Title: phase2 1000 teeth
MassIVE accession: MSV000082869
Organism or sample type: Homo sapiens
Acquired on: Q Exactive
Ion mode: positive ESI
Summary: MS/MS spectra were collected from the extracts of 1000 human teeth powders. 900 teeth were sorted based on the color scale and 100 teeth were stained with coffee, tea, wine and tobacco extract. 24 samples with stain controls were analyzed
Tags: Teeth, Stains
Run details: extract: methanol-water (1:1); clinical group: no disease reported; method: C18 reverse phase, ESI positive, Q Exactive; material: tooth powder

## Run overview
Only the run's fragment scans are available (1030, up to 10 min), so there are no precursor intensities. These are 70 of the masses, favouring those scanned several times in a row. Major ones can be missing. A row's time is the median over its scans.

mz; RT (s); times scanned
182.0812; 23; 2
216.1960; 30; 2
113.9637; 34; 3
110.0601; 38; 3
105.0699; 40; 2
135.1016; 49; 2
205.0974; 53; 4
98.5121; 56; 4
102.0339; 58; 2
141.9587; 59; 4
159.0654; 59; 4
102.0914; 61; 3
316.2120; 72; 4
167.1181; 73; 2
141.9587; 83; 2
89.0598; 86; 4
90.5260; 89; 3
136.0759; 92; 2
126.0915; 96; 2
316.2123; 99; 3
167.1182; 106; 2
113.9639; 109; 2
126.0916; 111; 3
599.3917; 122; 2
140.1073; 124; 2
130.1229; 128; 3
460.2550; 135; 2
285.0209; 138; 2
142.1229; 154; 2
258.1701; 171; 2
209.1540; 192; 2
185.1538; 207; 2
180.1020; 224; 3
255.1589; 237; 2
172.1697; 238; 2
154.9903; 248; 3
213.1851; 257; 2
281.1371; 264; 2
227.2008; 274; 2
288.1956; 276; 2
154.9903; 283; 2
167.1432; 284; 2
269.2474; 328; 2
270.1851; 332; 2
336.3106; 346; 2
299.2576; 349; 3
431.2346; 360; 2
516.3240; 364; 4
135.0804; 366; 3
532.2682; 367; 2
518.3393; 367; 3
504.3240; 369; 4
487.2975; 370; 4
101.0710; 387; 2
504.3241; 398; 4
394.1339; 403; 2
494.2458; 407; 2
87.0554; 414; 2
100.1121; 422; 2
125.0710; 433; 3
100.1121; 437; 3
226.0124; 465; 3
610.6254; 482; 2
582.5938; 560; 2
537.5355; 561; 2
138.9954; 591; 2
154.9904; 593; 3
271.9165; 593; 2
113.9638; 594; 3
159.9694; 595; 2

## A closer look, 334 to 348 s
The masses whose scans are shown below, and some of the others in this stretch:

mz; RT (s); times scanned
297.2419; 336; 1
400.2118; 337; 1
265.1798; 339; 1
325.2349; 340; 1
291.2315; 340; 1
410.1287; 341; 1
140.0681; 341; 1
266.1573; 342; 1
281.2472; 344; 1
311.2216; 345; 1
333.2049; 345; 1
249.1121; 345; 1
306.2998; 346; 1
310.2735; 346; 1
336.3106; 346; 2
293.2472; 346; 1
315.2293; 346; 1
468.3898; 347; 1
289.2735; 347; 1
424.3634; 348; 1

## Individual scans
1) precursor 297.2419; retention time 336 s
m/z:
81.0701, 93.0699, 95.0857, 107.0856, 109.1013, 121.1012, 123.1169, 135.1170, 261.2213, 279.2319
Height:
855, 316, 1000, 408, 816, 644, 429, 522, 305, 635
The ion is C18H33O3+. A better scan would help confirm this.
Assigned peaks:
m/z 81.0701 C6H9+
m/z 93.0699 C7H9+
m/z 95.0857 C7H11+
m/z 107.0856 C8H11+
m/z 109.1013 C8H13+
m/z 121.1012 C9H13+
m/z 123.1169 C9H15+
m/z 135.1170 C10H15+
m/z 261.2213 C18H29O+
m/z 279.2319 C18H31O2+

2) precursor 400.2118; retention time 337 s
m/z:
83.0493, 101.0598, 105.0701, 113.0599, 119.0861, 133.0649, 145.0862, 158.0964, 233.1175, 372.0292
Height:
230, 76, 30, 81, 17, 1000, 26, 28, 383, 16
Ion C23H30NO5+, likely [M+NH4]+ of C23H26O5; structure open. Likely class: Benzene and substituted derivatives.
Assigned peaks:
m/z 83.0493 C5H7O+
m/z 101.0598 C5H9O2+
m/z 113.0599 C6H9O2+
m/z 133.0649 C9H9O+
m/z 233.1175 C14H17O3+

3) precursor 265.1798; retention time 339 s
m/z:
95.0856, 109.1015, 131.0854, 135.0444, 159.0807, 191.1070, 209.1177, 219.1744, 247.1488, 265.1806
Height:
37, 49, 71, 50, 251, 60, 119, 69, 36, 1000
Ion C16H25O3+, likely [M+H]+ of C16H24O3; structure open.
Assigned peaks:
m/z 95.0856 C7H11+
m/z 109.1015 C8H13+
m/z 131.0854 C10H11+
m/z 135.0444 C8H7O2+
m/z 191.1070 C12H15O2+
m/z 209.1177 C12H17O3+
m/z 219.1744 C15H23O+
m/z 265.1806 precursor

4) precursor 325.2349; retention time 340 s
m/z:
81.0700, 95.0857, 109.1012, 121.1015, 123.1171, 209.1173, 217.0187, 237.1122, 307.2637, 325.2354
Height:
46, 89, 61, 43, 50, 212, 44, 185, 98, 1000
Tentative composition C17H34NaO4+.

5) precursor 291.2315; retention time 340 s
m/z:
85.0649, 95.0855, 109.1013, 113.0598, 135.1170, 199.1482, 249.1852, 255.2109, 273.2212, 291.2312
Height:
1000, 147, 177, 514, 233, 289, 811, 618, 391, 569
The ion is C19H31O2+.
Assigned peaks:
m/z 85.0649 C5H9O+
m/z 95.0855 C7H11+
m/z 109.1013 C8H13+
m/z 113.0598 C6H9O2+
m/z 135.1170 C10H15+
m/z 249.1852 C16H25O2+
m/z 255.2109 C19H27+
m/z 273.2212 C19H29O+
m/z 291.2312 precursor

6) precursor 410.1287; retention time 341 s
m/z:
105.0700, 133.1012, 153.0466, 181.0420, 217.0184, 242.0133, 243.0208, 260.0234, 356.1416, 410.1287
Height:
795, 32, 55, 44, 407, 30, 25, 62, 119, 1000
Ion C21H26Cl2NO3+, likely [M+H]+ of C21H25Cl2NO3; structure open.
Assigned peaks:
m/z 105.0700 C8H9+
m/z 153.0466 C9H10Cl+
m/z 181.0420 C10H10ClO+
m/z 217.0184 C10H11Cl2O+
m/z 260.0234 C11H12Cl2NO2+
m/z 356.1416 C21H23ClNO2+
m/z 410.1287 precursor

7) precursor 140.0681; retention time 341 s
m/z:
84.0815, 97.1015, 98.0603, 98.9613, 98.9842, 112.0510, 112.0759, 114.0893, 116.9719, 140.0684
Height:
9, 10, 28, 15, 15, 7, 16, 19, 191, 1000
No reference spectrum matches. No formula scored well. By mass alone: 98.0603 C5H8NO+.

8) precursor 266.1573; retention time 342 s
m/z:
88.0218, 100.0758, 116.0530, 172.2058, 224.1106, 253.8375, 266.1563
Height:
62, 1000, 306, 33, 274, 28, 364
Ion C15H24NOS+, likely [M+H]+ of C15H23NOS; structure open.
Assigned peaks:
m/z 88.0218 C3H6NS+
m/z 100.0758 C5H10NO+
m/z 116.0530 C5H10NS+
m/z 224.1106 C12H18NOS+
m/z 266.1563 precursor

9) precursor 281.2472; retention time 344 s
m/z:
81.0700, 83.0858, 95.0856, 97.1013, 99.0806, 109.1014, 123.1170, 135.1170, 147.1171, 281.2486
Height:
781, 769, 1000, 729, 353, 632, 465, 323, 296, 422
The ion is C18H33O2+. Likely class: Fatty Acyls.
Assigned peaks:
m/z 81.0700 C6H9+
m/z 83.0858 C6H11+
m/z 95.0856 C7H11+
m/z 97.1013 C7H13+
m/z 99.0806 C6H11O+
m/z 109.1014 C8H13+
m/z 123.1170 C9H15+
m/z 135.1170 C10H15+
m/z 147.1171 C11H15+
m/z 281.2486 precursor

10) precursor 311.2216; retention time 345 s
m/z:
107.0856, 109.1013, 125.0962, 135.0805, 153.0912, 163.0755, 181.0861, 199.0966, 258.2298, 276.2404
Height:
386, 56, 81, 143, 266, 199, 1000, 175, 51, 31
Ion C18H31O4+, likely [M+H]+ of C18H30O4; structure open.
Assigned peaks:
m/z 107.0856 C8H11+
m/z 109.1013 C8H13+
m/z 125.0962 C8H13O+
m/z 135.0805 C9H11O+
m/z 153.0912 C9H13O2+
m/z 163.0755 C10H11O2+
m/z 181.0861 C10H13O3+
m/z 199.0966 C10H15O4+
Possible structures for C18H30O4 [M+H]+ (probability):
CC(C)COC(=O)C1=C(C(=O)OCC(C)C)C(C)CCC1C (9%)
CC(C(=O)OCC(C)C)=C(C(=O)OCC(C)C)C1CCCC1 (7%)
dibutyl 3,6-dimethylcyclohexene-1,2-dicarboxylate, CCCCOC(=O)C1=C(C(=O)OCCCC)C(C)CCC1C (6%)
CC1=CCC(C(=O)OCC(C)C)C(C(=O)OCC(C)C)C1C (5%)
CC1=CC(C)C(C(=O)OCC(C)C)C(C(=O)OCC(C)C)C1 (4%)
something else (69%)

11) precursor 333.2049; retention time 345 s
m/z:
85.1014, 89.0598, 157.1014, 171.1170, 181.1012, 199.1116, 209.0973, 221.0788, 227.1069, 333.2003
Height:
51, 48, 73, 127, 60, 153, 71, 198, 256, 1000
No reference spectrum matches. No formula scored well. By mass alone: 171.1170 C13H15+, 157.1014 C12H13+, 89.0598 C4H9O2+, 85.1014 C6H13+. Possible markers: 89.0598 (polyethylene glycol unit).

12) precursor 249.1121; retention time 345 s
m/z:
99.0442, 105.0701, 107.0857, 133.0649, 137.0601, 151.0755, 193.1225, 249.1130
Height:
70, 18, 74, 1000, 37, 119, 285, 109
Ion C14H17O4+, likely [M+H]+ of C14H16O4; structure open.
Assigned peaks:
m/z 99.0442 C5H7O2+
m/z 107.0857 C8H11+
m/z 133.0649 C9H9O+
m/z 151.0755 C9H11O2+
m/z 193.1225 C12H17O2+
m/z 249.1130 precursor

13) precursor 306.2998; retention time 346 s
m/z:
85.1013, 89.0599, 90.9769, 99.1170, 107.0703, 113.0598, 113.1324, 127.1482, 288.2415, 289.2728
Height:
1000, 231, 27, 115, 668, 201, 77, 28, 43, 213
Ion C17H40NO3+, likely [M+NH4]+ of C17H36O3; structure open. Likely class: Organooxygen compounds.
Assigned peaks:
m/z 85.1013 C6H13+
m/z 99.1170 C7H15+
m/z 107.0703 C4H11O3+
m/z 113.1324 C8H17+
Possible structures for C17H36O3 [M+NH4]+ (probability):
2-(2-tridecoxyethoxy)ethanol, CCCCCCCCCCCCCOCCOCCO (16%)
2-[2-(11-methyldodecoxy)ethoxy]ethanol, CC(C)CCCCCCCCCCOCCOCCO (8%)
CCC(C)CCCCCCCCCOCCOCCO (in silico) (3%)
something else (73%)

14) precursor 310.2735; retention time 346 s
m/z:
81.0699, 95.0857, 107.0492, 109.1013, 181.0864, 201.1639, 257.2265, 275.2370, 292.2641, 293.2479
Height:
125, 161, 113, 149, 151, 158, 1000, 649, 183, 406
The ion is C19H36NO2+. Likely class: Steroids and steroid derivatives.
Assigned peaks:
m/z 81.0699 C6H9+
m/z 95.0857 C7H11+
m/z 107.0492 C7H7O+
m/z 109.1013 C8H13+
m/z 257.2265 C19H29+
m/z 275.2370 C19H31O+
m/z 292.2641 C19H34NO+
m/z 293.2479 C19H33O2+
Possible structures for C19H32O2 [M+NH4]+ (probability):
Androstane-3,17-diol, CC12CCC3C(CCC4CC(O)CCC43C)C1CCC2O (17%)
CC12CCC3C(CCC4CC(O)CCC43C)C1CC(O)C2 (6%)
CC(=O)C1(C)CCC2C(CCC3CC(O)CCC32C)C1C (6%)
something else (71%)

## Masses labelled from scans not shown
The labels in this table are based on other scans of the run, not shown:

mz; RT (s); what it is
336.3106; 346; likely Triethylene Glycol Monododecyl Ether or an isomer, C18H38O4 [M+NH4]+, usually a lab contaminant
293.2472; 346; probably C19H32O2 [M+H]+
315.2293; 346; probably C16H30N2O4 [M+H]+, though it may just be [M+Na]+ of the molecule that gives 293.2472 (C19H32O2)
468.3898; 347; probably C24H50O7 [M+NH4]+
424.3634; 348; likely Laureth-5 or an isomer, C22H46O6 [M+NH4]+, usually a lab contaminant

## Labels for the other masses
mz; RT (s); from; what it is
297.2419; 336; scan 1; probably C18H33O3+
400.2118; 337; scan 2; probably C23H26O5 [M+NH4]+
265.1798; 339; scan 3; probably C16H24O3 [M+H]+
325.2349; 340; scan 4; tentatively C17H34NaO4+
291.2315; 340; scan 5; C19H31O2+
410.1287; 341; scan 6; probably C21H25Cl2NO3 [M+H]+
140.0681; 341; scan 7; unlabelled
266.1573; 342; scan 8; probably C15H23NOS [M+H]+
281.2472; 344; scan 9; C18H33O2+
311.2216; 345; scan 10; probably C18H30O4 [M+H]+
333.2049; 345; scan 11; unlabelled
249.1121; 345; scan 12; probably C14H16O4 [M+H]+
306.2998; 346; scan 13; probably C17H36O3 [M+NH4]+
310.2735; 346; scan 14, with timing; probably [M+NH4]+ of the molecule that gives 293.2472 (C19H32O2)
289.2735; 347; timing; probably [M+H]+ of the molecule that gives 306.2998 (C17H36O3)

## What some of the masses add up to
- At 346 s, 2 masses probably come from one molecule, C17H36O3: 306.2998 [M+NH4]+ and 289.2735 [M+H]+.
- At 346 s, 2 masses probably come from one molecule, C19H32O2: 293.2472 [M+H]+ and 310.2735 [M+NH4]+.